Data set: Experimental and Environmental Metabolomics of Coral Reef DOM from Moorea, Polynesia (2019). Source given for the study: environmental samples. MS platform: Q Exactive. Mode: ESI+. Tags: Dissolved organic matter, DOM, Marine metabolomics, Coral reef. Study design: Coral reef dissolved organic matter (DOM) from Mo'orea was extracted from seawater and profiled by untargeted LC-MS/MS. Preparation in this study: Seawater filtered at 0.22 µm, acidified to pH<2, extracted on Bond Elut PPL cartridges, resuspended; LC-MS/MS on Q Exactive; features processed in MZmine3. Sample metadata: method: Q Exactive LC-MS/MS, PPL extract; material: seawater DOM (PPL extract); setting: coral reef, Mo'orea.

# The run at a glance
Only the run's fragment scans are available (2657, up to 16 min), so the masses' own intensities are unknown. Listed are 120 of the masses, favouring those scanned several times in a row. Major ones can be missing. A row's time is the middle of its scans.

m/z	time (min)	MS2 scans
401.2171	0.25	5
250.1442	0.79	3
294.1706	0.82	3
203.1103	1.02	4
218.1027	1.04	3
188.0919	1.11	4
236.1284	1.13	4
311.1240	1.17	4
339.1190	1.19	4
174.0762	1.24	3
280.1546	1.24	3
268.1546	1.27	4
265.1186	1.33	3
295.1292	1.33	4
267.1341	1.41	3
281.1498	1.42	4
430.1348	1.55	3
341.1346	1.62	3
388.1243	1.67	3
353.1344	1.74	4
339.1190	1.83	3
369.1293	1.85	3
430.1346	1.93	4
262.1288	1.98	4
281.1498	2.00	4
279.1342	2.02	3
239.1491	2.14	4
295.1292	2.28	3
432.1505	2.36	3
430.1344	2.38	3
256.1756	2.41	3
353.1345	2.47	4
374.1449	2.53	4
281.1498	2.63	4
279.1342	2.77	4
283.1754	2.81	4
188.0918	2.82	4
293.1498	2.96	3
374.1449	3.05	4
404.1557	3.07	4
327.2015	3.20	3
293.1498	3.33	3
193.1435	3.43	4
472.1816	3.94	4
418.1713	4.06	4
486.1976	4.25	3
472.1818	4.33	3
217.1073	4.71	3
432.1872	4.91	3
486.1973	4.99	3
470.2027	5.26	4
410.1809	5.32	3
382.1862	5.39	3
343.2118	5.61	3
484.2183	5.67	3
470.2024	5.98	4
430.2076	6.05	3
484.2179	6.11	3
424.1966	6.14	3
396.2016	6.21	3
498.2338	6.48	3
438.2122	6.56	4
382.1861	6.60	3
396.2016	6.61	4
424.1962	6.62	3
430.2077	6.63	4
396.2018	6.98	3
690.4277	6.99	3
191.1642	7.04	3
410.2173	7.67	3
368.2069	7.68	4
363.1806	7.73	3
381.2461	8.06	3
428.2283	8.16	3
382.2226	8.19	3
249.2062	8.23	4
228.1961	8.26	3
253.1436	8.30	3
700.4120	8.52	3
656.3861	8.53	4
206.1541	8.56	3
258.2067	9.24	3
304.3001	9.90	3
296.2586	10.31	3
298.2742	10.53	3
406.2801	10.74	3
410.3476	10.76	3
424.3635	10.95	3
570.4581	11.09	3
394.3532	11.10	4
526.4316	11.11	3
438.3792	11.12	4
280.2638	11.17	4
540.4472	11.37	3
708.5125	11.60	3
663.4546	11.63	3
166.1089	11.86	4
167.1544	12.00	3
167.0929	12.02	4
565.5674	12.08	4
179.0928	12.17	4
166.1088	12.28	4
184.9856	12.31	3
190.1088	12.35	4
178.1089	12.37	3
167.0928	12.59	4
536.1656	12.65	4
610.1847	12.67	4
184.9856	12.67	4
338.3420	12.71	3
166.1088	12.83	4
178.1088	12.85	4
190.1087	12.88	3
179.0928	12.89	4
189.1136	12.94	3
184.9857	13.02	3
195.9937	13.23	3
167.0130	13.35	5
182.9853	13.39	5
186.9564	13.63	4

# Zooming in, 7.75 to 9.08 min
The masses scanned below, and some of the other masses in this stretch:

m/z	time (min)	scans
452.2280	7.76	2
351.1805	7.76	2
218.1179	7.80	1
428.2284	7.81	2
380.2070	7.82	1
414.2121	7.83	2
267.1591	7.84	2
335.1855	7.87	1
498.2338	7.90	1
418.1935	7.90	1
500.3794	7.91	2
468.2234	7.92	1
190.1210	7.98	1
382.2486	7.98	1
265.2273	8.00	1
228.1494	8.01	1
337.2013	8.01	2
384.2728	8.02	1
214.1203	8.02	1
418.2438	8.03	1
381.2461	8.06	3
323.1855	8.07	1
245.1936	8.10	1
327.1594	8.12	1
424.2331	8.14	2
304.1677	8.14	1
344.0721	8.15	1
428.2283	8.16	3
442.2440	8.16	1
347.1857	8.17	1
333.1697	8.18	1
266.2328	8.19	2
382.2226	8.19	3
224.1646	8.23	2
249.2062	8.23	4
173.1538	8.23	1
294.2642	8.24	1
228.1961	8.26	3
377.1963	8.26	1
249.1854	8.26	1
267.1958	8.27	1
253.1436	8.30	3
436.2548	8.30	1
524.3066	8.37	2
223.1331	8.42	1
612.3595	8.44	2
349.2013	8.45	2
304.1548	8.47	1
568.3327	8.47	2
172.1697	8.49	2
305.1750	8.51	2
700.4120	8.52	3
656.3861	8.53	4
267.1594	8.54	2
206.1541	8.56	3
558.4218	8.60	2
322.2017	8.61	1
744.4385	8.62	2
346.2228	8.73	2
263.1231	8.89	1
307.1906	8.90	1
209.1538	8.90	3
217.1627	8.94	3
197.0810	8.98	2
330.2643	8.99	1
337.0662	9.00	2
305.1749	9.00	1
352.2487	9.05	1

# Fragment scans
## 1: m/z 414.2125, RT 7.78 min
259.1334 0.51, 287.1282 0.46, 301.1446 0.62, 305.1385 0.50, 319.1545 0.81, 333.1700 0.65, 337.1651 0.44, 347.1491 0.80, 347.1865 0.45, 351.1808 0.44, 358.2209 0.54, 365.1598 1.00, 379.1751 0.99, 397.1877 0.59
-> Likely formula C20H28O8 ([M+NH4]+, ion C20H32NO8+). Confidence 0.98.
Assigned peaks: 287.1282 = C17H19O4+; 301.1446 = C18H21O4+; 305.1385 = C17H21O5+; 319.1545 = C18H23O5+; 333.1700 = C19H25O5+; 337.1651 = C18H25O6+ (loss of C2H7NO2); 347.1491 = C19H23O6+; 351.1808 = C19H27O6+ (loss of CH5NO2); 365.1598 = C19H25O7+; 379.1751 = C20H27O7+ (loss of H2O + NH3)

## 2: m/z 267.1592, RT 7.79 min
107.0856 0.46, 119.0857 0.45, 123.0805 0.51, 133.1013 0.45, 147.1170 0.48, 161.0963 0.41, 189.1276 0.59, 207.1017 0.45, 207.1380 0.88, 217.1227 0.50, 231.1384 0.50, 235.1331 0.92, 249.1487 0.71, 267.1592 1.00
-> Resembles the [M+H]+ spectrum of parthenolide (C=C1C(=O)OC2C1CCC(C)=CCCC1(C)OC21, m/z 249.1485); the precursor differs by +H2O. That gives C15H23O4+. The scaffold is a hypothesis.
Assigned peaks: 107.0856 = C8H11+; 119.0857 = C9H11+; 123.0805 = C8H11O+; 133.1013 = C10H13+; 147.1170 = C11H15+; 161.0963 = C11H13O+; 189.1276 = C13H17O+ (loss of C2H6O3); 207.1017 = C12H15O3+ (loss of C3H8O); 207.1380 = C13H19O2+ (loss of C2H4O2); 231.1384 = C15H19O2+ (loss of 2 H2O); 249.1487 = C15H21O3+ (loss of H2O); 267.1592 = C15H23O4+ (precursor)

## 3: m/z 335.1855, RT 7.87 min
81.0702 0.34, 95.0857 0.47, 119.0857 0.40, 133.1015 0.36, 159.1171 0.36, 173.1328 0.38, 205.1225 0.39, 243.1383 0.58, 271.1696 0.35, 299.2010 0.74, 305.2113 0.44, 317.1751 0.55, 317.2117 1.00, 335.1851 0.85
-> Composition C19H27O5+; not identified further. Confidence 1.00.
Assigned peaks: 81.0702 = C6H9+; 95.0857 = C7H11+; 119.0857 = C9H11+; 133.1015 = C10H13+; 159.1171 = C12H15+; 173.1328 = C13H17+; 205.1225 = C13H17O2+; 243.1383 = C16H19O2+ (loss of C3H8O3); 271.1696 = C18H23O2+ (loss of CH2O2 + H2O); 317.1751 = C19H25O4+ (loss of H2O); 335.1851 = C19H27O5+ (precursor)

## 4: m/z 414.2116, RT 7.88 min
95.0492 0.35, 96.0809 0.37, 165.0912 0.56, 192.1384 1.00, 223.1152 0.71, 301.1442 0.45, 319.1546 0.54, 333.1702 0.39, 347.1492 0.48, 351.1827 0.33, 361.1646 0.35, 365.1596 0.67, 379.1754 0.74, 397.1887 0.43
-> Tentative composition C20H32NO8+. Confidence 0.56.
Assigned peaks: 95.0492 = C6H7O+; 96.0809 = C6H10N+; 165.0912 = C10H13O2+; 192.1384 = C12H18NO+; 301.1442 = C18H21O4+; 319.1546 = C18H23O5+; 333.1702 = C19H25O5+; 347.1492 = C19H23O6+; 361.1646 = C20H25O6+ (loss of 2 H2O + NH3); 365.1596 = C19H25O7+; 379.1754 = C20H27O7+ (loss of H2O + NH3)

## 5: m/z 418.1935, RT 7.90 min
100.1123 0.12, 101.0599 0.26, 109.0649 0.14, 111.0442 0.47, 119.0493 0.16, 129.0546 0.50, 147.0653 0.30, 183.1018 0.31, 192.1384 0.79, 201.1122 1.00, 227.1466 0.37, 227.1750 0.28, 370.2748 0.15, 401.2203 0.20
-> Low-mass fragments fit 147.0653 C6H11O4+, 129.0546 C6H9O3+, 111.0442 C6H7O2+, 109.0649 C7H9O+, 101.0599 C5H9O2+, 100.1123 C6H14N+.

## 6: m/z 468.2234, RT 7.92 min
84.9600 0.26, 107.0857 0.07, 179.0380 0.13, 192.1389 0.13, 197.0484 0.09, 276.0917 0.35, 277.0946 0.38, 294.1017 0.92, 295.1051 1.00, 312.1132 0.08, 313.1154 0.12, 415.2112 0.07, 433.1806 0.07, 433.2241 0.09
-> Composition C23H34NO9+; not identified further. A better scan would help confirm this.

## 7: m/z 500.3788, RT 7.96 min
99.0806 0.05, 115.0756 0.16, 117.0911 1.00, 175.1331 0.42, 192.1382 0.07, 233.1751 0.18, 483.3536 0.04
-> [M+NH4]+ of C24H50O9, probably PPG (8), CC(O)COC(C)COC(C)COC(C)COC(C)COC(C)COC(C)COC(C)CO. Confidence 0.76. Class: Organooxygen compounds.
Possible structures for C24H50O9 [M+NH4]+ (probability): PPG (8), CC(O)COC(C)COC(C)COC(C)COC(C)COC(C)COC(C)COC(C)CO (0.76); OCCCOCCCOCCCOCCCOCCCOCCCOCCCOCCCO (0.05); CC(O)COC(C)COC(C)COC(C)COCC(C)OCC(C)OCC(C)OCC(C)O (0.04); other (0.15)
Assigned peaks: 99.0806 = C6H11O+; 115.0756 = C6H11O2+; 117.0911 = C6H13O2+; 175.1331 = C9H19O3+; 192.1382 = C12H18NO+; 233.1751 = C12H25O4+; 483.3536 = C24H51O9+ (loss of NH3)

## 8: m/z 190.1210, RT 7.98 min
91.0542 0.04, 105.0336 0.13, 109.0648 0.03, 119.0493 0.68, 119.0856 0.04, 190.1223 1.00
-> Low-mass fragments fit 119.0856 C9H11+, 91.0542 C7H7+.

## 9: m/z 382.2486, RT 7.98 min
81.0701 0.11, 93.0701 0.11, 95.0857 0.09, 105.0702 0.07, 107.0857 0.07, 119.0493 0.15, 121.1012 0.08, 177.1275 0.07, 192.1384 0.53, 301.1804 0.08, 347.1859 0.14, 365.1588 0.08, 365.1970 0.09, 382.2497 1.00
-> Low-mass fragments fit 121.1012 C9H13+, 107.0857 C8H11+, 105.0702 C8H9+, 95.0857 C7H11+, 93.0701 C7H9+, 81.0701 C6H9+. Tentative formulas, best first: C23H32N3O2+ 0.10.

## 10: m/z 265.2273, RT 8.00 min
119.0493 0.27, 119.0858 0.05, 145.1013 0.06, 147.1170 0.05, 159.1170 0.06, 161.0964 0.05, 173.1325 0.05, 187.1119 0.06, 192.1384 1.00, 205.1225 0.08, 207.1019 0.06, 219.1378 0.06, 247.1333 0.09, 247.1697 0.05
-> Tentative composition C16H29N2O+. This spectrum alone may not be enough to confirm it. Confidence 0.67.
Assigned peaks: 119.0493 = C8H7O+; 119.0858 = C9H11+; 145.1013 = C11H13+; 147.1170 = C11H15+; 173.1325 = C13H17+; 192.1384 = C12H18NO+ (loss of C4H11N)

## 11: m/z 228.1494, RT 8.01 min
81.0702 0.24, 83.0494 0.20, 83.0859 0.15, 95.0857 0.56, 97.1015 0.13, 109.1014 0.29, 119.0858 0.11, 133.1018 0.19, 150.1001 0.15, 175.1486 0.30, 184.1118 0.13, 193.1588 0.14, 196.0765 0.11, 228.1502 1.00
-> Composition C14H18N3+; not identified further. A better scan would help confirm this. Confidence 0.96.
Assigned peaks: 81.0702 = C6H9+; 83.0859 = C6H11+; 95.0857 = C7H11+; 97.1015 = C7H13+; 109.1014 = C8H13+; 119.0858 = C9H11+; 133.1018 = C10H13+ (loss of C4H5N3); 184.1118 = C13H14N+ (loss of CH4N2); 228.1502 = C14H18N3+ (precursor)

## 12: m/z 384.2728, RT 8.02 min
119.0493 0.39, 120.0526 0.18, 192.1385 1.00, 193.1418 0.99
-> Tentative composition C24H35N2O2+. What was isolated is the M+1 isotope of that ion. Confidence 0.81.

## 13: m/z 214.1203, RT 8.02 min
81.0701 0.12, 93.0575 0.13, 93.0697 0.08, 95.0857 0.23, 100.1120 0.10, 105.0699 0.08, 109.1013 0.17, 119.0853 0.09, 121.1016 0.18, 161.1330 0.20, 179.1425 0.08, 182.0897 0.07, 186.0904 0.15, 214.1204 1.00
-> Likely formula C12H17NO ([M+Na]+, ion C12H17NNaO+). Confidence 0.71.
Assigned peaks: 81.0701 = C6H9+; 93.0575 = C6H7N+•; 93.0697 = C7H9+; 95.0857 = C7H11+; 100.1120 = C6H14N+; 105.0699 = C8H9+; 109.1013 = C8H13+; 119.0853 = C9H11+ (loss of C3H6NNaO); 121.1016 = C9H13+ (loss of C3H4NNaO); 161.1330 = C12H17+ (loss of NNaO); 214.1204 = C12H17NNaO+ (precursor)

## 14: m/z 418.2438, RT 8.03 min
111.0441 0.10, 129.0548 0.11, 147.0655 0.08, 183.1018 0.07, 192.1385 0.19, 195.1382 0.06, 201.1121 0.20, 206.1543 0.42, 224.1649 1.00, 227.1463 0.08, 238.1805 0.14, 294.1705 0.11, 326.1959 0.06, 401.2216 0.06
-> Tentative composition C20H36NO8+. Confidence 0.74.
Assigned peaks: 111.0441 = C6H7O2+; 129.0548 = C6H9O3+; 147.0655 = C6H11O4+; 183.1018 = C10H15O3+; 192.1385 = C12H18NO+; 195.1382 = C12H19O2+; 201.1121 = C10H17O4+; 206.1543 = C13H20NO+; 224.1649 = C13H22NO2+; 238.1805 = C14H24NO2+; 326.1959 = C17H28NO5+ (loss of C3H8O3)

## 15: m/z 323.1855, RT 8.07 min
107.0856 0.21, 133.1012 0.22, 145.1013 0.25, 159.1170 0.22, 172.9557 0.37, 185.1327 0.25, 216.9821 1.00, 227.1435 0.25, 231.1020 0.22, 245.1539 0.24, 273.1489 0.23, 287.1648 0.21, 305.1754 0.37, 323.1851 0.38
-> Composition C18H27O5+; not identified further. Confidence 0.99.
Assigned peaks: 107.0856 = C8H11+; 133.1012 = C10H13+; 145.1013 = C11H13+; 159.1170 = C12H15+; 185.1327 = C14H17+; 227.1435 = C16H19O+; 245.1539 = C16H21O2+ (loss of C2H6O3); 273.1489 = C17H21O3+; 287.1648 = C18H23O3+ (loss of 2 H2O); 305.1754 = C18H25O4+ (loss of H2O); 323.1851 = C18H27O5+ (precursor)

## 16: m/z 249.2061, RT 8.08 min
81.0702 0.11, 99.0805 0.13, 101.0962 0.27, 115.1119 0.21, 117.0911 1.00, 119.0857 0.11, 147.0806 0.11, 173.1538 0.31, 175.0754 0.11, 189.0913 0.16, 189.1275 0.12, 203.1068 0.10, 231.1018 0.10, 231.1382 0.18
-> Likely formula C13H28O4 ([M+H]+, ion C13H29O4+). Confidence 0.89. Class: Organooxygen compounds.
Assigned peaks: 81.0702 = C6H9+; 99.0805 = C6H11O+; 101.0962 = C6H13O+; 115.1119 = C7H15O+; 117.0911 = C6H13O2+; 119.0857 = C9H11+; 173.1538 = C10H21O2+ (loss of C3H8O2)

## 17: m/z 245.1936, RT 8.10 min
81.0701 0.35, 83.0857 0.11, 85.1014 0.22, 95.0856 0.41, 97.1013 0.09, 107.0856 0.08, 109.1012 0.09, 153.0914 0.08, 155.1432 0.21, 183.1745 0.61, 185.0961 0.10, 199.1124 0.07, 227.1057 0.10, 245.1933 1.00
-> Tentative composition C14H29OS+. Confidence 0.56.
Possible structures for C14H29OS [M]+ (probability): CCCCCCCCCC(=O)CC[S+](C)C (in silico) (0.16); other (0.84)
Assigned peaks: 81.0701 = C6H9+; 83.0857 = C6H11+; 85.1014 = C6H13+; 95.0856 = C7H11+; 97.1013 = C7H13+; 107.0856 = C8H11+; 109.1012 = C8H13+; 155.1432 = C10H19O+ (loss of C4H10S); 183.1745 = C12H23O+ (loss of C2H6S); 245.1933 = C14H29OS+ (precursor)

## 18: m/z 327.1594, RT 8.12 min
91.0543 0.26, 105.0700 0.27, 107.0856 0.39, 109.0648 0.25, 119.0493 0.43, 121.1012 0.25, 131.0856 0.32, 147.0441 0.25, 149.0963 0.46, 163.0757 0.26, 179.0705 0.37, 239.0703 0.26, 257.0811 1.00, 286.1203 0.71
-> Composition C20H23O4+; not identified further. Confidence 1.00.
Assigned peaks: 91.0543 = C7H7+; 105.0700 = C8H9+; 107.0856 = C8H11+; 109.0648 = C7H9O+; 119.0493 = C8H7O+; 121.1012 = C9H13+; 131.0856 = C10H11+; 147.0441 = C9H7O2+; 149.0963 = C10H13O+; 163.0757 = C10H11O2+; 179.0705 = C10H11O3+; 239.0703 = C15H11O3+ (loss of C5H12O); 257.0811 = C15H13O4+ (loss of C5H10); 286.1203 = C17H18O4+•

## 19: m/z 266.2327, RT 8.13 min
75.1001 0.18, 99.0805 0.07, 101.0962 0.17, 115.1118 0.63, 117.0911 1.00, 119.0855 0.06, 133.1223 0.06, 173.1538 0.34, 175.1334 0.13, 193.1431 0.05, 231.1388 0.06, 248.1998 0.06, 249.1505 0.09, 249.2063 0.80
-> Comes out with scan 16, and together they fit one molecule, C13H28O4, as [M+H]+ there and [M+NH4]+ here. [M+NH4]+ of C13H28O4; a weak lead is Tri(propylene glycol) butyl ether, CCCCOCC(C)OCC(C)OCC(C)O or something close to it. Confidence 0.54. Class: Organooxygen compounds.
Assigned peaks: 99.0805 = C6H11O+; 101.0962 = C6H13O+; 115.1118 = C7H15O+; 117.0911 = C6H13O2+; 119.0855 = C9H11+; 133.1223 = C7H17O2+; 173.1538 = C10H21O2+; 193.1431 = C9H21O4+ (loss of C4H11N); 249.2063 = C13H29O4+ (loss of NH3)

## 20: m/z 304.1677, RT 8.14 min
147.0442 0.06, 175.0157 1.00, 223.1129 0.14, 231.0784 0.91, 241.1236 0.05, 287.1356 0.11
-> Likely formula C14H23O4P ([M+NH4]+, ion C14H27NO4P+). Confidence 0.94.
Possible structures for C14H23O4P [M+NH4]+ (probability): dibutyl phenyl phosphate, CCCCOP(=O)(OCCCC)Oc1ccccc1 (0.10); (2,4-ditert-butylphenyl) dihydrogen phosphate, CC(C)(C)c1ccc(OP(=O)(O)O)c(C(C)(C)C)c1 (0.09); (3,5-ditert-butylphenyl) dihydrogen phosphate, CC(C)(C)c1cc(OP(=O)(O)O)cc(C(C)(C)C)c1 (0.05); other (0.76)
Assigned peaks: 175.0157 = C6H8O4P+; 231.0784 = C10H16O4P+ (loss of C4H11N)

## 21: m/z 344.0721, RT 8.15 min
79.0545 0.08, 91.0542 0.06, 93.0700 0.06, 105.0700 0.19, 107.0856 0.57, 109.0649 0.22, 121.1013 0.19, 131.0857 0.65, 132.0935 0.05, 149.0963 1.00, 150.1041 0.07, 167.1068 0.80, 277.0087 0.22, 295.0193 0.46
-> Low-mass fragments fit 131.0857 C10H11+, 121.1013 C9H13+, 109.0649 C7H9O+, 107.0856 C8H11+, 105.0700 C8H9+, 93.0700 C7H9+, 91.0542 C7H7+, 79.0545 C6H7+. Tentative formulas, best first: C15H19ClNO4S+ 0.16.

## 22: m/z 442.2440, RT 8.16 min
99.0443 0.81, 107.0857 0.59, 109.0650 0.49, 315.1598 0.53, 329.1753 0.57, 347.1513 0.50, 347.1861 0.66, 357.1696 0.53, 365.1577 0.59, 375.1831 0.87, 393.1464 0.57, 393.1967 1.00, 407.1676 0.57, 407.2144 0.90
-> Likely formula C22H32O8 ([M+NH4]+, ion C22H36NO8+). Confidence 0.95.
Assigned peaks: 99.0443 = C5H7O2+; 107.0857 = C8H11+; 109.0650 = C7H9O+; 315.1598 = C19H23O4+; 329.1753 = C20H25O4+; 347.1861 = C20H27O5+; 357.1696 = C21H25O5+

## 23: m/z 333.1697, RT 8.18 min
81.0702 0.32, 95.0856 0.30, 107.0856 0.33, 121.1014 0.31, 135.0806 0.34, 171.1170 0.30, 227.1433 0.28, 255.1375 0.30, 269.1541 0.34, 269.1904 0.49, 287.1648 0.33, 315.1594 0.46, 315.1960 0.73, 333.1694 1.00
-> Composition C19H25O5+; not identified further. Confidence 0.99.
Assigned peaks: 81.0702 = C6H9+; 95.0856 = C7H11+; 107.0856 = C8H11+; 121.1014 = C9H13+; 135.0806 = C9H11O+; 171.1170 = C13H15+; 227.1433 = C16H19O+; 255.1375 = C17H19O2+ (loss of C2H6O3); 269.1541 = C18H21O2+ (loss of CH2O2 + H2O); 287.1648 = C18H23O3+ (loss of CH2O2); 315.1594 = C19H23O4+ (loss of H2O); 333.1694 = C19H25O5+ (precursor)

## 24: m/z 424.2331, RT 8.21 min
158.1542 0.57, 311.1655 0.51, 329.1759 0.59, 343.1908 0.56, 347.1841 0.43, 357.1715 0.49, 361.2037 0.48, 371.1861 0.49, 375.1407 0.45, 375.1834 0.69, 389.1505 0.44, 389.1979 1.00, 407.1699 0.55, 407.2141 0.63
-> Composition C22H34NO7+; not identified further. Confidence 1.00.
Assigned peaks: 158.1542 = C9H20NO+; 311.1655 = C20H23O3+; 329.1759 = C20H25O4+; 343.1908 = C21H27O4+; 371.1861 = C22H27O5+ (loss of 2 H2O + NH3)

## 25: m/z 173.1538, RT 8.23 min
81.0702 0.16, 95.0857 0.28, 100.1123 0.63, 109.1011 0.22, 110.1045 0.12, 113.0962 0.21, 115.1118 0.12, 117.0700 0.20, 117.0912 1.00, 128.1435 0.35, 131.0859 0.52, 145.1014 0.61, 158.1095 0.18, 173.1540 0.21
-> Neutral losses: C4H8 to 117.0912. Low-mass fragments fit 128.1435 C8H18N+, 117.0912 C6H13O2+, 115.1118 C7H15O+, 113.0962 C7H13O+, 100.1123 C6H14N+.

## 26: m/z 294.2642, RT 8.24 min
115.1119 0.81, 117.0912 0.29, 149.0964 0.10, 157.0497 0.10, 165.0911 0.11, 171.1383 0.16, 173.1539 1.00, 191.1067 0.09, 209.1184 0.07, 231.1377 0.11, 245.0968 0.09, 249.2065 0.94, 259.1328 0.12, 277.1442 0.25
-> Likely formula C15H32O4 ([M+NH4]+, ion C15H36NO4+). Confidence 0.88.
Possible structures for C15H32O4 [M+NH4]+ (probability): 1-[2-[2-(2-ethoxypropoxy)propoxy]propoxy]butane, CCCCOCC(C)OCC(C)OCC(C)OCC (0.11); other (0.89)
Assigned peaks: 115.1119 = C7H15O+; 117.0912 = C6H13O2+; 249.2065 = C13H29O4+ (loss of C2H7N)

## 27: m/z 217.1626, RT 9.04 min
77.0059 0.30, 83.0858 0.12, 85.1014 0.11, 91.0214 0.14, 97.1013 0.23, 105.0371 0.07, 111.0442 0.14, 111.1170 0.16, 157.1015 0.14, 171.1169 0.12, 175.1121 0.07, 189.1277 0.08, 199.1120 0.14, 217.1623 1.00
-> Likely formula C12H24OS ([M+H]+, ion C12H25OS+). A better scan would help confirm this. Confidence 0.81.
Assigned peaks: 77.0059 = C2H5OS+; 83.0858 = C6H11+; 85.1014 = C6H13+; 91.0214 = C3H7OS+; 97.1013 = C7H13+; 105.0371 = C4H9OS+; 111.1170 = C8H15+; 217.1623 = C12H25OS+ (precursor)

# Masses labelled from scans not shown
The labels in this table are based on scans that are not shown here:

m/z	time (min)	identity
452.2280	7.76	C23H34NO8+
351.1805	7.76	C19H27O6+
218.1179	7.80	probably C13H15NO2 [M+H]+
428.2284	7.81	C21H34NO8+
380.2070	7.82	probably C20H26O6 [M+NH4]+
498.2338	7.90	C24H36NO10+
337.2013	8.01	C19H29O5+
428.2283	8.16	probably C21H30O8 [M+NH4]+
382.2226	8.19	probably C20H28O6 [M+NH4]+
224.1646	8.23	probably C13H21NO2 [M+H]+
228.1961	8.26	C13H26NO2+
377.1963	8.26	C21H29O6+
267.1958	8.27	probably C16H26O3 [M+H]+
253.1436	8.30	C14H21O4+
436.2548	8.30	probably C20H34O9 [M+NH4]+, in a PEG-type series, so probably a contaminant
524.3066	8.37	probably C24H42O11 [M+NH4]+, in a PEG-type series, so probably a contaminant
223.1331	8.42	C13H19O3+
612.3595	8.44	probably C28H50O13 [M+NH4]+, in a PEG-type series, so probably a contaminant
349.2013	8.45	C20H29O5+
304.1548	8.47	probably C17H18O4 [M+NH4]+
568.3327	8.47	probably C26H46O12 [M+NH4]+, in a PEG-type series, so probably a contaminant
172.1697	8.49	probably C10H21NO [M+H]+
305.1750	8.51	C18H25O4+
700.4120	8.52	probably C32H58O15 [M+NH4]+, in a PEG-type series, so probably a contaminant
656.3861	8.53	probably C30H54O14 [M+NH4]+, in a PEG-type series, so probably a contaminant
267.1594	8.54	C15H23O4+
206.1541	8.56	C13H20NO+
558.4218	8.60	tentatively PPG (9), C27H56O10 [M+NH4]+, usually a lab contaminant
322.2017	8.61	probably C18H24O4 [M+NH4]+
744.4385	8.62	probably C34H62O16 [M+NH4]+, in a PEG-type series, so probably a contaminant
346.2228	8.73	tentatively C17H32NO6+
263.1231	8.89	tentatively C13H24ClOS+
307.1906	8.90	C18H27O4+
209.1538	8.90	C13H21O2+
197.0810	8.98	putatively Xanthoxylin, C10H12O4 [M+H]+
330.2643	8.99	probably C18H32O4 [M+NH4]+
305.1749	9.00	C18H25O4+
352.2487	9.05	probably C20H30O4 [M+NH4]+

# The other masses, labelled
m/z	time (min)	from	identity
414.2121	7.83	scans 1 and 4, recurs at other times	probably C20H28O8 [M+NH4]+ (perhaps background, or a peak's tail)
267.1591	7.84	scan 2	C15H23O4+
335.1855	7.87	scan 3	C19H27O5+
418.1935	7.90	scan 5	unknown
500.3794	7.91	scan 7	likely PPG (8), C24H50O9 [M+NH4]+, usually a lab contaminant
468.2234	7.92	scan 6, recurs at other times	probably C23H34NO9+ (perhaps background, or a peak's tail)
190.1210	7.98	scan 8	unknown
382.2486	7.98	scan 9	unknown
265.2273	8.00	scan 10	tentatively C16H29N2O+
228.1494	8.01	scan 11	probably C14H18N3+
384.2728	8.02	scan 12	perhaps an isotope peak of C24H35N2O2+
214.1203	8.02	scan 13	probably C12H17NO [M+Na]+
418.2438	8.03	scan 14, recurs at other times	tentatively C20H36NO8+ (perhaps background, or a peak's tail)
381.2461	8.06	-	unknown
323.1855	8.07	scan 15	C18H27O5+
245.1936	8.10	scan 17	tentatively C14H29OS+
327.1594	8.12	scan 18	C20H23O4+
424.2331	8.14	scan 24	C22H34NO7+
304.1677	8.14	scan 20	probably C14H23O4P [M+NH4]+
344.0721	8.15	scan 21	unknown
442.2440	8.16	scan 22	probably C22H32O8 [M+NH4]+
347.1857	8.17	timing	probably [M+H-H2O]+ of the molecule that gives 382.2226 (C20H28O6)
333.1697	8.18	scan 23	C19H25O5+
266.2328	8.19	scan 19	tentatively Tri(propylene glycol) butyl ether or an isomer, C13H28O4 [M+NH4]+, usually a lab contaminant
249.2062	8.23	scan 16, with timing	probably [M+H]+ of the molecule that gives 266.2328 (tentatively Tri(propylene glycol) butyl ether or an isomer), usually a lab contaminant
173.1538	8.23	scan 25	unknown
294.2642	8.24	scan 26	probably C15H32O4 [M+NH4]+
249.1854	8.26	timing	probably [M+H-H2O]+ of the molecule that gives 267.1958 (C16H26O3)
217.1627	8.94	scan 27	probably C12H24OS [M+H]+
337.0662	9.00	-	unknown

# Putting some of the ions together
- At 8.19 min, 2 masses probably come from one molecule, tentatively Tri(propylene glycol) butyl ether or an isomer (C13H28O4), usually a lab contaminant: 266.2328 [M+NH4]+ and 249.2062 [M+H]+.
- At 8.19 min, 2 masses probably come from one molecule, C20H28O6: 382.2226 [M+NH4]+ and 347.1857 [M+H-H2O]+.
- At 8.27 min, 2 masses probably come from one molecule, C16H26O3: 267.1958 [M+H]+ and 249.1854 [M+H-H2O]+.